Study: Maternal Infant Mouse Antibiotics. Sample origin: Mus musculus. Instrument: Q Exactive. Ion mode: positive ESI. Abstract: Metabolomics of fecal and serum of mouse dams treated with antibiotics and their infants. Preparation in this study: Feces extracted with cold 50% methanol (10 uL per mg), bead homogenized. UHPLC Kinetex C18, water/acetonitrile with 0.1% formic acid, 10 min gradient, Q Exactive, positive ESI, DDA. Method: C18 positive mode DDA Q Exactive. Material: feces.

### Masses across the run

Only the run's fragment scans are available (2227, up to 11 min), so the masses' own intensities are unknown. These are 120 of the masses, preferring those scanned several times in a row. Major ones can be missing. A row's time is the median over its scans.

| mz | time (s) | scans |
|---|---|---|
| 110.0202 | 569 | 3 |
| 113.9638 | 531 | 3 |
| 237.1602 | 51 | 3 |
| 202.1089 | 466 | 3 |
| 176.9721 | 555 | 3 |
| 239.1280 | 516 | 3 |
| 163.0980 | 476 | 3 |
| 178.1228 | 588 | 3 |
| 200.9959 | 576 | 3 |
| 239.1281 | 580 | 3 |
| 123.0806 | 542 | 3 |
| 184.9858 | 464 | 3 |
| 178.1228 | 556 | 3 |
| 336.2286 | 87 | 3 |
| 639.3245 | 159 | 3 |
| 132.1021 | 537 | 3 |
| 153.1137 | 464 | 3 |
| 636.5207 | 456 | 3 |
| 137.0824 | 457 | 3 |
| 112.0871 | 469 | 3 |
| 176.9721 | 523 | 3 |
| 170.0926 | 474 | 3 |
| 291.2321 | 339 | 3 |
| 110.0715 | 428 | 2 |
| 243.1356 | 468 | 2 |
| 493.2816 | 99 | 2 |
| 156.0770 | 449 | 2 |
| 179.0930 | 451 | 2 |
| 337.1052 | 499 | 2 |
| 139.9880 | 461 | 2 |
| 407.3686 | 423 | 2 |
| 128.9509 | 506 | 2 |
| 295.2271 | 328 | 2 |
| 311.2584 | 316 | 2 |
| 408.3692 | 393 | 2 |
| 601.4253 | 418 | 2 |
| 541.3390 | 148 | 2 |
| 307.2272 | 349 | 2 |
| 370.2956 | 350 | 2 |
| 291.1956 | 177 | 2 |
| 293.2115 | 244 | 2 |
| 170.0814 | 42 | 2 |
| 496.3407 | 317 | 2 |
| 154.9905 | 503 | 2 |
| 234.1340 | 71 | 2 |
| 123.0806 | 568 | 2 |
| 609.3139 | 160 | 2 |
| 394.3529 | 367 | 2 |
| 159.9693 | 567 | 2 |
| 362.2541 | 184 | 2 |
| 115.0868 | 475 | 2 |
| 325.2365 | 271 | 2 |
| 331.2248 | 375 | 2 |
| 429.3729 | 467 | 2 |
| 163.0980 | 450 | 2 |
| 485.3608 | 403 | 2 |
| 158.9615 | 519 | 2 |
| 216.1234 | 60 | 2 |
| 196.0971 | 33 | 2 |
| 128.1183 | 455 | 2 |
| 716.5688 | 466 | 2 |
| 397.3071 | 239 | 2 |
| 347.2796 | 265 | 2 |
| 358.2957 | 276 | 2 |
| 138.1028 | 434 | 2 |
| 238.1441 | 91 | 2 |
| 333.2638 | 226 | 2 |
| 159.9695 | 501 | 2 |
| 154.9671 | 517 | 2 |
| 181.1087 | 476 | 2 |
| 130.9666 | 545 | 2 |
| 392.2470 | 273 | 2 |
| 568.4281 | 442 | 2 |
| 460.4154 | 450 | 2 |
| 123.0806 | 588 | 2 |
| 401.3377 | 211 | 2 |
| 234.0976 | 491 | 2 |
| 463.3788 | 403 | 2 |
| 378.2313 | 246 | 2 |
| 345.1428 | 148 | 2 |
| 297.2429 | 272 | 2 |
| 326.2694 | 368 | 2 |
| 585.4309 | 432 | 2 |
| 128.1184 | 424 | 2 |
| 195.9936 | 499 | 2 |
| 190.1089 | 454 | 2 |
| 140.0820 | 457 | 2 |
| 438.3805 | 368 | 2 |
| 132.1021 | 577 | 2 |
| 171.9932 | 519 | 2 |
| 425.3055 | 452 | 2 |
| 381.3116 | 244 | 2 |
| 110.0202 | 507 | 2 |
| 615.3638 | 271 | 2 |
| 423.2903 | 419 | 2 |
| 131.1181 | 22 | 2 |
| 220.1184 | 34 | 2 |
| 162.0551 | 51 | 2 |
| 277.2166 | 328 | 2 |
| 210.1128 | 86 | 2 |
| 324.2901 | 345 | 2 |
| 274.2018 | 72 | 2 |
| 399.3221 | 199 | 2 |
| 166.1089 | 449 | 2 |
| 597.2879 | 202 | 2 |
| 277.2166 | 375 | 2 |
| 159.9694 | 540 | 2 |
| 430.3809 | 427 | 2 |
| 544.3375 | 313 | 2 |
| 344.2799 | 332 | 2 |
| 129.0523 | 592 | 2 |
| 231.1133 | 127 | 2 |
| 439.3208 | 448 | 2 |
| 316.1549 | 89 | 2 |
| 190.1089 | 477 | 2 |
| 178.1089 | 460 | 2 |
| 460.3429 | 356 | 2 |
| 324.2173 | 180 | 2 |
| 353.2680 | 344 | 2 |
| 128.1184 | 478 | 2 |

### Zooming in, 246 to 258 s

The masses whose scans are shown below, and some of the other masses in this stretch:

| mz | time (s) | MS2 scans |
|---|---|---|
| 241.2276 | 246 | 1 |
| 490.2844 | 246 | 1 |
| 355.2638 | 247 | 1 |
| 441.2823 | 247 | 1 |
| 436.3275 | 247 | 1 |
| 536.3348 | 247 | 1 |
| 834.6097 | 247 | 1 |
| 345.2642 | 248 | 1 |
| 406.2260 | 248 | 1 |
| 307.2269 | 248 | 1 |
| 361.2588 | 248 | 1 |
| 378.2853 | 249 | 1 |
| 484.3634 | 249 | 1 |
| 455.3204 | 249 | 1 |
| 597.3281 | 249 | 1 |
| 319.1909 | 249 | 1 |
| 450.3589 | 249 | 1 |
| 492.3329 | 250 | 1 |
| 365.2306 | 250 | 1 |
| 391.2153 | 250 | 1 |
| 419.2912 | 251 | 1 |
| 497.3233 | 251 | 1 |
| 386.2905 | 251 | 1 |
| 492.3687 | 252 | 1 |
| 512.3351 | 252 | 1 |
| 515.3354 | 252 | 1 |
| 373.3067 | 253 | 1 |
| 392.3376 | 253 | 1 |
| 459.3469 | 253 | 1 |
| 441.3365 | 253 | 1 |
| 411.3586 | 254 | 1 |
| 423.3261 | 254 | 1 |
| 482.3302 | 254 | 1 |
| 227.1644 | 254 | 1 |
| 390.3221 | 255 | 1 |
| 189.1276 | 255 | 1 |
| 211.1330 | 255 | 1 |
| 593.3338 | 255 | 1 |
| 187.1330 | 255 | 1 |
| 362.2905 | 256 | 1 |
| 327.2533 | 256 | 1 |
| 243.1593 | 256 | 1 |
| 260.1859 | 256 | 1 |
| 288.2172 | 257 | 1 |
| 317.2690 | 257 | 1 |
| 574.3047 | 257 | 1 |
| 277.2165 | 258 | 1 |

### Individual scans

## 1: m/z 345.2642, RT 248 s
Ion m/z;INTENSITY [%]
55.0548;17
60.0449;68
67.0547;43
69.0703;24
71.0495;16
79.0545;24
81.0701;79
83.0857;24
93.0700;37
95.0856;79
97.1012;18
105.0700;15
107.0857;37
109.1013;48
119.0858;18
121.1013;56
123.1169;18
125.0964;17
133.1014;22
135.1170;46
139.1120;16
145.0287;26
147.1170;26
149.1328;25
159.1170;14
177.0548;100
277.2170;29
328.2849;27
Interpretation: Likely formula C19H36O5 ([M+H]+, ion C19H37O5+). (p = 0.95). Class: Fatty Acyls.
Peak assignments: m/z 277.2170 C18H29O2+; m/z 159.1170 C12H15+; m/z 149.1328 C11H17+; m/z 147.1170 C11H15+; m/z 139.1120 C9H15O+; m/z 125.0964 C8H13O+; m/z 123.1169 C9H15+; m/z 119.0858 C9H11+; m/z 109.1013 C8H13+; m/z 107.0857 C8H11+; m/z 105.0700 C8H9+; m/z 97.1012 C7H13+; m/z 95.0856 C7H11+; m/z 93.0700 C7H9+; m/z 83.0857 C6H11+; m/z 81.0701 C6H9+; m/z 79.0545 C6H7+; m/z 71.0495 C4H7O+; m/z 69.0703 C5H9+; m/z 67.0547 C5H7+; m/z 55.0548 C4H7+

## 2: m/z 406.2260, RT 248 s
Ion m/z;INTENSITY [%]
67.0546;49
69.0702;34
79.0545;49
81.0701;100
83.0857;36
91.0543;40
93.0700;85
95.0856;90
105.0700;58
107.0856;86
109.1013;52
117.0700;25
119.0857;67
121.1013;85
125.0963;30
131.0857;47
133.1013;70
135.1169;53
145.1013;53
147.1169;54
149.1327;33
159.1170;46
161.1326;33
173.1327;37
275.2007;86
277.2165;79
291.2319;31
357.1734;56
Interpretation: Tentative formulas, best first: C19H36NO6S+ 0.52; C22H33ClN3O2+ 0.16. Under C19H36NO6S+: fragments: 357.1734 C18H29O5S+, 277.2165 C18H29O2+, 275.2007 C18H27O2+, 173.1327 C13H17+, 161.1326 C12H17+, 159.1170 C12H15+, 149.1327 C11H17+, 147.1169 C11H15+, 145.1013 C11H13+, 131.0857 C10H11+, 125.0963 C8H13O+, 119.0857 C9H11+, 117.0700 C9H9+, 109.1013 C8H13+, 107.0856 C8H11+, 105.0700 C8H9+, 95.0856 C7H11+, 93.0700 C7H9+, 91.0543 C7H7+, 83.0857 C6H11+, 81.0701 C6H9+, 79.0545 C6H7+, 69.0702 C5H9+, 67.0546 C5H7+. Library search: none.

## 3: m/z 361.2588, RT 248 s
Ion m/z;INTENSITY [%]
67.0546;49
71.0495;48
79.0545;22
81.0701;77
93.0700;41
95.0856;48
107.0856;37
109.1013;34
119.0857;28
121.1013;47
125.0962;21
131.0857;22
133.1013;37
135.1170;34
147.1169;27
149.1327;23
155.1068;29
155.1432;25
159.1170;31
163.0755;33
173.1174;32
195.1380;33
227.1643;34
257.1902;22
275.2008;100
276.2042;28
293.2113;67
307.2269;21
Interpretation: Tentatively the lipid FA 18:1;O4 methyl ester (C19H36O6, [M+H]+). (p = 0.58).
Peak assignments: m/z 307.2269 C19H31O3+ (3 H2O lost); m/z 293.2113 C18H29O3+; m/z 275.2008 C18H27O2+; m/z 257.1902 C18H25O+; m/z 227.1643 C13H23O3+; m/z 195.1380 C12H19O2+; m/z 173.1174 C9H17O3+; m/z 163.0755 C10H11O2+; m/z 159.1170 C12H15+; m/z 155.1432 C10H19O+; m/z 155.1068 C9H15O2+; m/z 149.1327 C11H17+; m/z 147.1169 C11H15+; m/z 131.0857 C10H11+; m/z 125.0962 C8H13O+; m/z 119.0857 C9H11+; m/z 109.1013 C8H13+; m/z 107.0856 C8H11+; m/z 95.0856 C7H11+; m/z 93.0700 C7H9+; m/z 81.0701 C6H9+; m/z 79.0545 C6H7+; m/z 71.0495 C4H7O+; m/z 67.0546 C5H7+

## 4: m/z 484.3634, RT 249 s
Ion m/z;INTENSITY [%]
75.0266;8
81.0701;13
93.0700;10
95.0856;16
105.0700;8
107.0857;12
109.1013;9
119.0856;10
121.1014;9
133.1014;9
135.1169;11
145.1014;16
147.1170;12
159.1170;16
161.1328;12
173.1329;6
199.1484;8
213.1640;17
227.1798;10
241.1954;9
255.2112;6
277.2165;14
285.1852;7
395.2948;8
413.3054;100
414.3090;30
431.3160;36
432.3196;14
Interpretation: Level 3: related to the [M+NH4]+ ion of trihydroxycholestanoic acid, CC(CCCC(C)C1CCC2C3C(O)CC4CC(O)CCC4(C)C3CC(O)C12C)C(=O)O, with +O (+15.9949 Da). So [M+NH4]+ of C27H46O6. Likely change: an extra oxygen (hydroxylated or oxidized form). The formula is firmer than the structure.
Peak assignments: m/z 431.3160 C27H43O4+ (2 H2O + NH3 lost); m/z 413.3054 C27H41O3+; m/z 395.2948 C27H39O2+; m/z 255.2112 C19H27+; m/z 241.1954 C18H25+; m/z 227.1798 C17H23+; m/z 213.1640 C16H21+; m/z 199.1484 C15H19+; m/z 173.1329 C13H17+; m/z 161.1328 C12H17+; m/z 159.1170 C12H15+; m/z 147.1170 C11H15+; m/z 145.1014 C11H13+; m/z 119.0856 C9H11+; m/z 109.1013 C8H13+; m/z 107.0857 C8H11+; m/z 105.0700 C8H9+; m/z 95.0856 C7H11+; m/z 93.0700 C7H9+; m/z 81.0701 C6H9+

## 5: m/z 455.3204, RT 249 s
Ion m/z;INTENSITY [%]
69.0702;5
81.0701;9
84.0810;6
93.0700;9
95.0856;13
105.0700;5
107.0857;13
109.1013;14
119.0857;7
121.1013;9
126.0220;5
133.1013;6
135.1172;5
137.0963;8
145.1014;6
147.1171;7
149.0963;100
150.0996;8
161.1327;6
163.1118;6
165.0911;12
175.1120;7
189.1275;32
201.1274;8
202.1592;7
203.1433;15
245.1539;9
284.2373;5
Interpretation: Low-mass fragments fit 163.1118 C11H15O+, 161.1327 C12H17+, 149.0963 C10H13O+, 147.1171 C11H15+, 145.1014 C11H13+, 137.0963 C9H13O+, 119.0857 C9H11+, 109.1013 C8H13+, 107.0857 C8H11+, 95.0856 C7H11+, 93.0700 C7H9+, 84.0810 C5H10N+, 81.0701 C6H9+. Formula: undetermined. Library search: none.

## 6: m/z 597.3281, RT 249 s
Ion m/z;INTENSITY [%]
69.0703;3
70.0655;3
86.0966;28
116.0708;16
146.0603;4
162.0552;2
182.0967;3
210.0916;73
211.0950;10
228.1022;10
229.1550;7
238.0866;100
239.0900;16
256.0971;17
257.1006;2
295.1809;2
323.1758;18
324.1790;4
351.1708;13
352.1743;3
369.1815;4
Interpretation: Best ion formula, uncertain: C32H45N4O7+. This ion alone may not settle the call. (p = 0.76).
Peak assignments: m/z 369.1815 C21H25N2O4+; m/z 351.1708 C21H23N2O3+; m/z 323.1758 C20H23N2O2+; m/z 256.0971 C15H14NO3+; m/z 238.0866 C15H12NO2+; m/z 229.1550 C11H21N2O3+; m/z 228.1022 C14H14NO2+; m/z 210.0916 C14H12NO+; m/z 146.0603 C9H8NO+; m/z 116.0708 C5H10NO2+; m/z 86.0966 C5H12N+

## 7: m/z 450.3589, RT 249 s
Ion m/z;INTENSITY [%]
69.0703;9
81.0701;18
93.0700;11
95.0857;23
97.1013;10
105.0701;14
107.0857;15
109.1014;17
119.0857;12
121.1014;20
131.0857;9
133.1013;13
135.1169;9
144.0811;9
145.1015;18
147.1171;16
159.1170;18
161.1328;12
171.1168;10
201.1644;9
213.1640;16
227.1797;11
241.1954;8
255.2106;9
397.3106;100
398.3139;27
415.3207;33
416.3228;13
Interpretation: Likely formula C27H44O4 ([M+NH4]+, ion C27H48NO4+). (p = 0.88). Class: Steroids and steroid derivatives.
Ranked candidates for C27H44O4 [M+NH4]+: 3beta,7alpha-Dihydroxy-5-cholestenoate, CC(CCCC(C)C1CCC2C3C(O)C=C4CC(O)CCC4(C)C3CCC12C)C(=O)O: 0.17; CC(CCCC(C)C1CCC2C3=CCC4CC(O)CCC4(C)C3CC(O)C21C)C(=O)O (in silico): 0.03; other: 0.80
Peak assignments: m/z 415.3207 C27H43O3+ (H2O + NH3 lost); m/z 397.3106 C27H41O2+ (2 H2O + NH3 lost); m/z 241.1954 C18H25+; m/z 227.1797 C17H23+; m/z 213.1640 C16H21+; m/z 201.1644 C15H21+; m/z 171.1168 C13H15+; m/z 161.1328 C12H17+; m/z 159.1170 C12H15+; m/z 147.1171 C11H15+; m/z 145.1015 C11H13+; m/z 131.0857 C10H11+; m/z 119.0857 C9H11+; m/z 109.1014 C8H13+; m/z 107.0857 C8H11+; m/z 105.0701 C8H9+; m/z 97.1013 C7H13+; m/z 95.0857 C7H11+; m/z 93.0700 C7H9+; m/z 81.0701 C6H9+; m/z 69.0703 C5H9+

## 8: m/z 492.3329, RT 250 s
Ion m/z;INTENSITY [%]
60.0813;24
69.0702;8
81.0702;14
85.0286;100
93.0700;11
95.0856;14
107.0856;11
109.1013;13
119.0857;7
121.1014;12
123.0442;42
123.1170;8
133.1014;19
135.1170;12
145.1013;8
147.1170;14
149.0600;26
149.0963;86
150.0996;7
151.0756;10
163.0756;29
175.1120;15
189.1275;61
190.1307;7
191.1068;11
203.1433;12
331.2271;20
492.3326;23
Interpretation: Likely formula C28H45NO6 ([M+H]+, ion C28H46NO6+). (p = 0.83). Class: Fatty Acyls. This scan alone may not settle the call.
Ranked candidates for C28H45NO6 [M+H]+: C[N+](C)(C)CC(CC(=O)[O-])OC(=O)CCCCCC=CCCCCCCCc1cc(O)cc(O)c1 (in silico): 0.14; other: 0.86
Peak assignments: m/z 492.3326 C28H46NO6+ (precursor); m/z 331.2271 C21H31O3+; m/z 203.1433 C14H19O+; m/z 191.1068 C12H15O2+; m/z 189.1275 C13H17O+; m/z 175.1120 C12H15O+; m/z 163.0756 C10H11O2+; m/z 151.0756 C9H11O2+; m/z 149.0963 C10H13O+; m/z 149.0600 C9H9O2+; m/z 147.1170 C11H15+; m/z 145.1013 C11H13+; m/z 123.1170 C9H15+; m/z 123.0442 C7H7O2+; m/z 119.0857 C9H11+; m/z 109.1013 C8H13+; m/z 107.0856 C8H11+; m/z 95.0856 C7H11+; m/z 93.0700 C7H9+; m/z 85.0286 C4H5O2+; m/z 81.0702 C6H9+; m/z 69.0702 C5H9+; m/z 60.0813 C3H10N+

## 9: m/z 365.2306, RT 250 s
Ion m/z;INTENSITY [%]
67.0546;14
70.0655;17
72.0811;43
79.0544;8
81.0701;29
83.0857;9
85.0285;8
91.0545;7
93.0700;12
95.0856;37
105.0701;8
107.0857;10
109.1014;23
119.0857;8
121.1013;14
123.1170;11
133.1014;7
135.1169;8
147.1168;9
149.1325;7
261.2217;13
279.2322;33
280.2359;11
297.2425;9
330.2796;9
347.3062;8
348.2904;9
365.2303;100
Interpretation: Low-mass fragments fit 149.1325 C11H17+, 147.1168 C11H15+, 123.1170 C9H15+, 119.0857 C9H11+, 109.1014 C8H13+, 107.0857 C8H11+, 105.0701 C8H9+, 95.0856 C7H11+, 93.0700 C7H9+, 91.0545 C7H7+, 85.0285 C4H5O2+, 83.0857 C6H11+, 81.0701 C6H9+, 79.0544 C6H7+, 72.0811 C4H10N+, 70.0655 C4H8N+, 67.0546 C5H7+. Commonly read as 91.0545 (benzyl or tropylium), 70.0655 (proline immonium), though other structures fit. Formula: undetermined. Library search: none.

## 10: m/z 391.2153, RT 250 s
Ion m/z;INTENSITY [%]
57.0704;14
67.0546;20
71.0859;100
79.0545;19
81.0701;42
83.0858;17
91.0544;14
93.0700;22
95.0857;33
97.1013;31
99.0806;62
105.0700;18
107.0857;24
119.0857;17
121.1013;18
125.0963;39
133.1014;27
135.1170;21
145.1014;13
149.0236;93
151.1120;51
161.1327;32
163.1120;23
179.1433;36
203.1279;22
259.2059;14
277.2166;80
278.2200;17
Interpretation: Low-mass fragments fit 163.1120 C11H15O+, 161.1327 C12H17+, 151.1120 C10H15O+, 145.1014 C11H13+, 125.0963 C8H13O+, 119.0857 C9H11+, 107.0857 C8H11+, 105.0700 C8H9+, 99.0806 C6H11O+, 97.1013 C7H13+, 95.0857 C7H11+, 93.0700 C7H9+, 91.0544 C7H7+, 83.0858 C6H11+, 81.0701 C6H9+, 79.0545 C6H7+, 71.0859 C5H11+, 67.0546 C5H7+, 57.0704 C4H9+. Tentative formulas, best first: C19H35O6S+ 0.41; C21H32N2O3P+ 0.09. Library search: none.

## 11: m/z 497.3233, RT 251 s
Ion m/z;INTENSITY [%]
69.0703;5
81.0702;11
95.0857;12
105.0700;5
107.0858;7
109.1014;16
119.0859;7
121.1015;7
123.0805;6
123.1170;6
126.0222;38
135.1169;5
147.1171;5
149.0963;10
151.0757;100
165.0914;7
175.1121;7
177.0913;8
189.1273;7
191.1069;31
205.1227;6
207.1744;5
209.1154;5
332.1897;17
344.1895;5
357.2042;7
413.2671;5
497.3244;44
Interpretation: Low-mass fragments fit 165.0914 C10H13O2+, 151.0757 C9H11O2+, 149.0963 C10H13O+, 147.1171 C11H15+, 123.1170 C9H15+, 123.0805 C8H11O+, 119.0859 C9H11+, 109.1014 C8H13+, 107.0858 C8H11+, 105.0700 C8H9+, 95.0857 C7H11+, 81.0702 C6H9+. Formula: undetermined. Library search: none.

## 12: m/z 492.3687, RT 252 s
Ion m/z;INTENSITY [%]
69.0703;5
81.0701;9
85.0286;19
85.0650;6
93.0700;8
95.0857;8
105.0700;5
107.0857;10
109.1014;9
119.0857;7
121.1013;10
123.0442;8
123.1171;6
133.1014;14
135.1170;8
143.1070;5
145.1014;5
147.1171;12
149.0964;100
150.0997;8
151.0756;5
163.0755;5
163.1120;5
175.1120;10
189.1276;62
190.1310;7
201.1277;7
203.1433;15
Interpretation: Likely formula C29H46O5 ([M+NH4]+, ion C29H50NO5+). (p = 0.72).
Peak assignments: m/z 203.1433 C14H19O+; m/z 201.1277 C14H17O+; m/z 189.1276 C13H17O+; m/z 175.1120 C12H15O+; m/z 163.1120 C11H15O+; m/z 163.0755 C10H11O2+; m/z 151.0756 C9H11O2+; m/z 149.0964 C10H13O+; m/z 147.1171 C11H15+; m/z 145.1014 C11H13+; m/z 143.1070 C8H15O2+; m/z 123.1171 C9H15+; m/z 123.0442 C7H7O2+; m/z 119.0857 C9H11+; m/z 109.1014 C8H13+; m/z 107.0857 C8H11+; m/z 105.0700 C8H9+; m/z 95.0857 C7H11+; m/z 93.0700 C7H9+; m/z 85.0650 C5H9O+; m/z 85.0286 C4H5O2+; m/z 81.0701 C6H9+; m/z 69.0703 C5H9+

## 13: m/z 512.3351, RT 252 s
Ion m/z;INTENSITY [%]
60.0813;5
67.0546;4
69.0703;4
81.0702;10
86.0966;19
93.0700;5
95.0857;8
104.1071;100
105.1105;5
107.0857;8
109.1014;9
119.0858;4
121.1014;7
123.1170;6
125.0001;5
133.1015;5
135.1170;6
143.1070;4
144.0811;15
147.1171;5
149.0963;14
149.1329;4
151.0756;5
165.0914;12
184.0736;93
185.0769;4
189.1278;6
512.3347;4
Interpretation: Tentatively the lipid LPC 16:0;O (C24H50NO8P, [M+H]+). (p = 0.86).
Peak assignments: m/z 512.3347 C24H51NO8P+ (precursor); m/z 189.1278 C13H17O+; m/z 184.0736 C5H15NO4P+; m/z 165.0914 C10H13O2+; m/z 151.0756 C9H11O2+; m/z 149.1329 C11H17+; m/z 149.0963 C10H13O+; m/z 147.1171 C11H15+; m/z 144.0811 C10H10N+; m/z 125.0001 C2H6O4P+; m/z 123.1170 C9H15+; m/z 109.1014 C8H13+; m/z 107.0857 C8H11+; m/z 104.1071 C5H14NO+; m/z 95.0857 C7H11+; m/z 93.0700 C7H9+; m/z 86.0966 C5H12N+; m/z 81.0702 C6H9+; m/z 67.0546 C5H7+; m/z 60.0813 C3H10N+

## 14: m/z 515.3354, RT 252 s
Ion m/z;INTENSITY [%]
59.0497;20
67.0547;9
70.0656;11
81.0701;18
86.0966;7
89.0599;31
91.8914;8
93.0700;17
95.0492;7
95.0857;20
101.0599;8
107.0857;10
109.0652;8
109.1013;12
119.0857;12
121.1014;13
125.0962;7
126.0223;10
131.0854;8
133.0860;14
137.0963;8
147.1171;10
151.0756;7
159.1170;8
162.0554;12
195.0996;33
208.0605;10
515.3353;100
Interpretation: Low-mass fragments fit 159.1170 C12H15+, 151.0756 C9H11O2+, 147.1171 C11H15+, 137.0963 C9H13O+, 131.0854 C10H11+, 125.0962 C8H13O+, 119.0857 C9H11+, 109.1013 C8H13+, 109.0652 C7H9O+, 107.0857 C8H11+, 101.0599 C5H9O2+, 95.0857 C7H11+, 95.0492 C6H7O+, 93.0700 C7H9+, 89.0599 C4H9O2+, 86.0966 C5H12N+, 81.0701 C6H9+, 70.0656 C4H8N+, 67.0547 C5H7+, 59.0497 C3H7O+. Commonly read as 89.0599 (polyethylene glycol unit), 86.0966 (leucine or isoleucine immonium), 70.0656 (proline immonium), though other structures fit. Formula: undetermined. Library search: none.

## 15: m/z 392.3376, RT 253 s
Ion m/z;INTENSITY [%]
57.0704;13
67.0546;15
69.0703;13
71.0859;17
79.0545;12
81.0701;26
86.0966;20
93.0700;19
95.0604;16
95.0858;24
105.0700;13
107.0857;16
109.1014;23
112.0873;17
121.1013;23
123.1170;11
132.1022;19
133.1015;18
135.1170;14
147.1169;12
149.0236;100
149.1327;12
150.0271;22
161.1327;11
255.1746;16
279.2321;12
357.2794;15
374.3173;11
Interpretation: Low-mass fragments fit 161.1327 C12H17+, 149.1327 C11H17+, 147.1169 C11H15+, 132.1022 C6H14NO2+, 123.1170 C9H15+, 112.0873 C5H10N3+, 109.1014 C8H13+, 107.0857 C8H11+, 105.0700 C8H9+, 95.0858 C7H11+, 95.0604 C5H7N2+, 93.0700 C7H9+, 86.0966 C5H12N+, 81.0701 C6H9+, 79.0545 C6H7+, 71.0859 C5H11+, 69.0703 C5H9+, 67.0546 C5H7+. Commonly read as 86.0966 (leucine or isoleucine immonium), though other structures fit. Formula: undetermined. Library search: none.

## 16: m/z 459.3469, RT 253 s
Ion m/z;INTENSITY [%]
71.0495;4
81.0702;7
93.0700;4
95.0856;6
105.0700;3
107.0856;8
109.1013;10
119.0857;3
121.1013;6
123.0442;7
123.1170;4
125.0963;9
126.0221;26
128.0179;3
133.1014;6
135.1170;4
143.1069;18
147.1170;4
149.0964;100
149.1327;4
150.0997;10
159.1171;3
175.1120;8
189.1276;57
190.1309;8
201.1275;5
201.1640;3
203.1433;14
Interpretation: Best ion formula, uncertain: C29H47O4+. (p = 0.74).
Peak assignments: m/z 203.1433 C14H19O+; m/z 201.1275 C14H17O+; m/z 189.1276 C13H17O+; m/z 175.1120 C12H15O+; m/z 149.0964 C10H13O+; m/z 143.1069 C8H15O2+; m/z 125.0963 C8H13O+; m/z 123.0442 C7H7O2+; m/z 109.1013 C8H13+; m/z 107.0856 C8H11+; m/z 95.0856 C7H11+; m/z 93.0700 C7H9+; m/z 81.0702 C6H9+

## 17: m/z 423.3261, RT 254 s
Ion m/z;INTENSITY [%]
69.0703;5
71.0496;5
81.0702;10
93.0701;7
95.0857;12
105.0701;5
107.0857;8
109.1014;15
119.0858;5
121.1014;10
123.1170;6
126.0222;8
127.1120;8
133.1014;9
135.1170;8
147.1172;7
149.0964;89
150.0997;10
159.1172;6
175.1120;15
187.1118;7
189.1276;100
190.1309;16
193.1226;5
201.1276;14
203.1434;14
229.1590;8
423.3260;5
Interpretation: Best ion formula, uncertain: C29H43O2+. (p = 0.84).
Peak assignments: m/z 423.3260 C29H43O2+ (precursor); m/z 229.1590 C16H21O+; m/z 203.1434 C14H19O+; m/z 201.1276 C14H17O+; m/z 193.1226 C12H17O2+; m/z 189.1276 C13H17O+; m/z 187.1118 C13H15O+; m/z 175.1120 C12H15O+; m/z 159.1172 C12H15+; m/z 149.0964 C10H13O+; m/z 147.1172 C11H15+; m/z 127.1120 C8H15O+; m/z 123.1170 C9H15+; m/z 119.0858 C9H11+; m/z 109.1014 C8H13+; m/z 107.0857 C8H11+; m/z 105.0701 C8H9+; m/z 95.0857 C7H11+; m/z 93.0701 C7H9+; m/z 81.0702 C6H9+; m/z 71.0496 C4H7O+; m/z 69.0703 C5H9+

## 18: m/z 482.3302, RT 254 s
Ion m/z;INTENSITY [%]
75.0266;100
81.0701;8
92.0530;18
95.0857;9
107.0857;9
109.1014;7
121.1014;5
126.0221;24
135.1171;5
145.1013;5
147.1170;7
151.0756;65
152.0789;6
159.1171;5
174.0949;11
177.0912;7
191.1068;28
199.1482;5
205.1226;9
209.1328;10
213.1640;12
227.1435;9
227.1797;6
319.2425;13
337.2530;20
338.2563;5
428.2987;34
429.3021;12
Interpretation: Tentatively CSCCNC(=O)CCC(C)C1CCC2C3C(O)CC4CC(O)CCC4(C)C3CC(O)C12C or a related isomer (C27H47NO4S, [M+H]+). (p = 0.52).
Ranked candidates for C27H47NO4S [M+H]+: CSCCNC(=O)CCC(C)C1CCC2C3C(O)CC4CC(O)CCC4(C)C3CC(O)C12C: 0.40; CSCCNC(=O)CCC(C)C1CCC2C3C(O)C(O)C4CC(O)CCC4(C)C3CCC12C: 0.13; other: 0.47
Peak assignments: m/z 428.2987 C27H42NOS+ (3 H2O lost); m/z 337.2530 C24H33O+; m/z 319.2425 C24H31+; m/z 227.1797 C17H23+; m/z 227.1435 C16H19O+; m/z 213.1640 C16H21+; m/z 209.1328 C16H17+; m/z 205.1226 C13H17O2+; m/z 199.1482 C15H19+; m/z 191.1068 C12H15O2+; m/z 177.0912 C11H13O2+; m/z 174.0949 C8H16NOS+; m/z 159.1171 C12H15+; m/z 151.0756 C9H11O2+; m/z 147.1170 C11H15+; m/z 145.1013 C11H13+; m/z 126.0221 C2H8NO3S+; m/z 109.1014 C8H13+; m/z 107.0857 C8H11+; m/z 95.0857 C7H11+; m/z 92.0530 C3H10NS+; m/z 81.0701 C6H9+; m/z 75.0266 C3H7S+

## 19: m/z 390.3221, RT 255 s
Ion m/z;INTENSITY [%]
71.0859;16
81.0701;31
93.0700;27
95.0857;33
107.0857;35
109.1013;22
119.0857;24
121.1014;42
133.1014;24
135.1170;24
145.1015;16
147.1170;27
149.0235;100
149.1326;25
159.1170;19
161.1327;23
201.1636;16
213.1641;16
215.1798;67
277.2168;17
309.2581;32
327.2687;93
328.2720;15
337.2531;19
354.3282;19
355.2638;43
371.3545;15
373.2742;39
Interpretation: Best ion formula, uncertain: C21H44NO5+. The call may need more than this one scan. (p = 0.53).
Peak assignments: m/z 277.2168 C18H29O2+; m/z 213.1641 C16H21+; m/z 201.1636 C15H21+; m/z 161.1327 C12H17+; m/z 159.1170 C12H15+; m/z 149.1326 C11H17+; m/z 147.1170 C11H15+; m/z 145.1015 C11H13+; m/z 119.0857 C9H11+; m/z 109.1013 C8H13+; m/z 107.0857 C8H11+; m/z 95.0857 C7H11+; m/z 93.0700 C7H9+; m/z 81.0701 C6H9+; m/z 71.0859 C5H11+

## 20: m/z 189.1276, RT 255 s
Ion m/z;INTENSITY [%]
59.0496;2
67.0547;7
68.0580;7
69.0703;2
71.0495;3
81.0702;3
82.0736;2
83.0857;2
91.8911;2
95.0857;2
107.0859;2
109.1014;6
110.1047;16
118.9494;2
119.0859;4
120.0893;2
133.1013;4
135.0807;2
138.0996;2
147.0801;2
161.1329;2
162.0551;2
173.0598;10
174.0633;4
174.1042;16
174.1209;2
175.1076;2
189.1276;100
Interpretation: Best ion formula, uncertain: C13H17O+. (p = 0.60).
Peak assignments: m/z 189.1276 C13H17O+ (precursor); m/z 174.1042 C12H14O+•; m/z 161.1329 C12H17+ (CO lost); m/z 147.0801 C10H11O+ (C3H6 lost); m/z 135.0807 C9H11O+ (C4H6 lost); m/z 119.0859 C9H11+ (C4H6O lost); m/z 109.1014 C8H13+ (C5H4O lost); m/z 107.0859 C8H11+ (C5H6O lost); m/z 95.0857 C7H11+ (C6H6O lost); m/z 83.0857 C6H11+; m/z 81.0702 C6H9+; m/z 71.0495 C4H7O+; m/z 69.0703 C5H9+; m/z 67.0547 C5H7+; m/z 59.0496 C3H7O+

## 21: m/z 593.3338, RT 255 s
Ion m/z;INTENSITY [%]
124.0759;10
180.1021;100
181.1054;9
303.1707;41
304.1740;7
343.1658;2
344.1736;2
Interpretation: [M+H]+ of C33H44N4O6; best candidate, uncertain: Urobilinogen, CCC1=C(C)C(Cc2[nH]c(Cc3[nH]c(CC4NC(=O)C(C)=C4CC)c(C)c3CCC(=O)O)c(CCC(=O)O)c2C)NC1=O. (p = 0.65). Class: Tetrapyrroles and derivatives.
Ranked candidates for C33H44N4O6 [M+H]+: Urobilinogen, CCC1=C(C)C(Cc2[nH]c(Cc3[nH]c(CC4NC(=O)C(C)=C4CC)c(C)c3CCC(=O)O)c(CCC(=O)O)c2C)NC1=O: 0.65; CCC1=C(C)C(Cc2[nH]c(Cc3[nH]c(CC4NC(=O)C(CC)=C4C)c(C)c3CCC(=O)O)c(CCC(=O)O)c2C)NC1=O: 0.06; other: 0.29
Peak assignments: m/z 303.1707 C17H23N2O3+; m/z 180.1021 C10H14NO2+; m/z 124.0759 C7H10NO+

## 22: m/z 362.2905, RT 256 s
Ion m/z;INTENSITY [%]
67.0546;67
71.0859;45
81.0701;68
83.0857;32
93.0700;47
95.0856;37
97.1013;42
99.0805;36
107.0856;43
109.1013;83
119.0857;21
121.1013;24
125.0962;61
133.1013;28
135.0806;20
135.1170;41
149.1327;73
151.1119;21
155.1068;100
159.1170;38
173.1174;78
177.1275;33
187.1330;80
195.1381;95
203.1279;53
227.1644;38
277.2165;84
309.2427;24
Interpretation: Likely formula C19H36O5 ([M+NH4]+, ion C19H40NO5+). (p = 0.99). Class: Fatty Acyls.
Peak assignments: m/z 309.2427 C19H33O3+ (2 H2O + NH3 lost); m/z 277.2165 C18H29O2+; m/z 203.1279 C10H19O4+; m/z 195.1381 C12H19O2+; m/z 187.1330 C10H19O3+; m/z 177.1275 C12H17O+; m/z 173.1174 C9H17O3+; m/z 159.1170 C12H15+; m/z 155.1068 C9H15O2+; m/z 151.1119 C10H15O+; m/z 149.1327 C11H17+; m/z 135.0806 C9H11O+; m/z 125.0962 C8H13O+; m/z 119.0857 C9H11+; m/z 109.1013 C8H13+; m/z 107.0856 C8H11+; m/z 99.0805 C6H11O+; m/z 97.1013 C7H13+; m/z 95.0856 C7H11+; m/z 93.0700 C7H9+; m/z 83.0857 C6H11+; m/z 81.0701 C6H9+; m/z 71.0859 C5H11+; m/z 67.0546 C5H7+

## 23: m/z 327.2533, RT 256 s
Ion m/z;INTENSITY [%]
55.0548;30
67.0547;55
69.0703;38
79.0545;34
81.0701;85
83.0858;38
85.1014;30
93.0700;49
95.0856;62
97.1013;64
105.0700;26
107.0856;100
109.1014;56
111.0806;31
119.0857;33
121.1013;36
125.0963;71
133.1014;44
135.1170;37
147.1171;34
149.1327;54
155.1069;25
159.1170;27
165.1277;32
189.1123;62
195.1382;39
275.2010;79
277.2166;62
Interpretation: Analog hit: FA 18:2;O | [M+H]+ | delta +30.0106 | +CH2O. That gives C19H34O4 ([M+H]+). Treat the relationship as a lead only.
Peak assignments: m/z 189.1123 C9H17O4+; m/z 165.1277 C11H17O+; m/z 159.1170 C12H15+; m/z 155.1069 C9H15O2+; m/z 149.1327 C11H17+; m/z 147.1171 C11H15+; m/z 125.0963 C8H13O+; m/z 119.0857 C9H11+; m/z 111.0806 C7H11O+; m/z 109.1014 C8H13+; m/z 107.0856 C8H11+; m/z 105.0700 C8H9+; m/z 97.1013 C7H13+; m/z 95.0856 C7H11+; m/z 93.0700 C7H9+; m/z 85.1014 C6H13+; m/z 83.0858 C6H11+; m/z 81.0701 C6H9+; m/z 79.0545 C6H7+; m/z 69.0703 C5H9+; m/z 67.0547 C5H7+; m/z 55.0548 C4H7+

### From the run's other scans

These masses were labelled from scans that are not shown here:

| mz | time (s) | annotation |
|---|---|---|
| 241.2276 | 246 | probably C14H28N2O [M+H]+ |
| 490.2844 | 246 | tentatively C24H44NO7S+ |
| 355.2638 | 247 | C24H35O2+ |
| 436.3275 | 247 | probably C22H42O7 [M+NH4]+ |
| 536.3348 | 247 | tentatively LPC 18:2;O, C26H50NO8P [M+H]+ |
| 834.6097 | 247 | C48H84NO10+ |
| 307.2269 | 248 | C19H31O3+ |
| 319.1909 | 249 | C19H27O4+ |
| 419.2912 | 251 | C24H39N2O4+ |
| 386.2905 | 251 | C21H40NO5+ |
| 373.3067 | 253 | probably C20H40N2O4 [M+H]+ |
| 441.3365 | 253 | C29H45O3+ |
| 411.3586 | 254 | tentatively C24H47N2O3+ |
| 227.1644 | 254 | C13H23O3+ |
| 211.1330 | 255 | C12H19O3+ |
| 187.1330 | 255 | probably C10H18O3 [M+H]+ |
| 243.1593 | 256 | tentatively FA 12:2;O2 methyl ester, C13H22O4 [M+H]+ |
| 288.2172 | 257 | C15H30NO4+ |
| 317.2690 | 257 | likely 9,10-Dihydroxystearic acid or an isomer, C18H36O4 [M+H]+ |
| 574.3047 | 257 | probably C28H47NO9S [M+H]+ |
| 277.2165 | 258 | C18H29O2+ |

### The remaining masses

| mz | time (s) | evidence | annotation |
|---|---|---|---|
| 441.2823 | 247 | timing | probably [M+Na]+ of the molecule that gives 436.3275 (C22H42O7) |
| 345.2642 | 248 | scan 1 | probably C19H36O5 [M+H]+ |
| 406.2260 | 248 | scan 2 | not assigned |
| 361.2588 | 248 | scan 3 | tentatively FA 18:1;O4 methyl ester, C19H36O6 [M+H]+ |
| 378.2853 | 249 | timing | probably [M+NH4]+ of the molecule that gives 361.2588 (tentatively FA 18:1;O4 methyl ester) |
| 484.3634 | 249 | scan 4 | probably C27H46O6 [M+NH4]+ |
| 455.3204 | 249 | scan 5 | not assigned |
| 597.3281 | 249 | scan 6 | tentatively C32H45N4O7+ |
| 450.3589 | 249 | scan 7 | probably C27H44O4 [M+NH4]+ |
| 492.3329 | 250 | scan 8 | probably C28H45NO6 [M+H]+ |
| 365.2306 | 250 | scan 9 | not assigned |
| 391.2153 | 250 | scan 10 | not assigned |
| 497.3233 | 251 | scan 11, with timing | probably [M+Na]+ of the molecule that gives 492.3687 (C29H46O5) |
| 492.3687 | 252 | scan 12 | probably C29H46O5 [M+NH4]+ |
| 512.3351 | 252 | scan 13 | tentatively LPC 16:0;O, C24H50NO8P [M+H]+ |
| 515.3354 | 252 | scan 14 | not assigned |
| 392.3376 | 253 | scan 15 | not assigned |
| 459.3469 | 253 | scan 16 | tentatively C29H47O4+ |
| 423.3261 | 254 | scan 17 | tentatively C29H43O2+ |
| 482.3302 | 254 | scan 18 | tentatively CSCCNC(=O)CCC(C)C1CCC2C3C(O)CC4CC(O)CCC4(C)C3CC(O)C12C or an isomer, C27H47NO4S [M+H]+ |
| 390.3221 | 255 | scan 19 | tentatively C21H44NO5+ |
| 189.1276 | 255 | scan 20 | tentatively C13H17O+ |
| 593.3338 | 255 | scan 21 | tentatively Urobilinogen, C33H44N4O6 [M+H]+ |
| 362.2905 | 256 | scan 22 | probably C19H36O5 [M+NH4]+ |
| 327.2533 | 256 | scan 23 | probably C19H34O4 [M+H]+ |
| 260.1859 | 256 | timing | probably [M+NH4]+ of the molecule that gives 243.1593 (tentatively FA 12:2;O2 methyl ester) |

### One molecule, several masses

- At 247 s, 2 masses probably come from one molecule, C22H42O7: 436.3275 [M+NH4]+ and 441.2823 [M+Na]+.
- At 248 s, 2 masses probably come from one molecule, tentatively FA 18:1;O4 methyl ester (C19H36O6): 361.2588 [M+H]+ and 378.2853 [M+NH4]+.
- At 252 s, 2 masses probably come from one molecule, C29H46O5: 492.3687 [M+NH4]+ and 497.3233 [M+Na]+.
- At 256 s, 2 masses probably come from one molecule, tentatively FA 12:2;O2 methyl ester (C13H22O4): 243.1593 [M+H]+ and 260.1859 [M+NH4]+.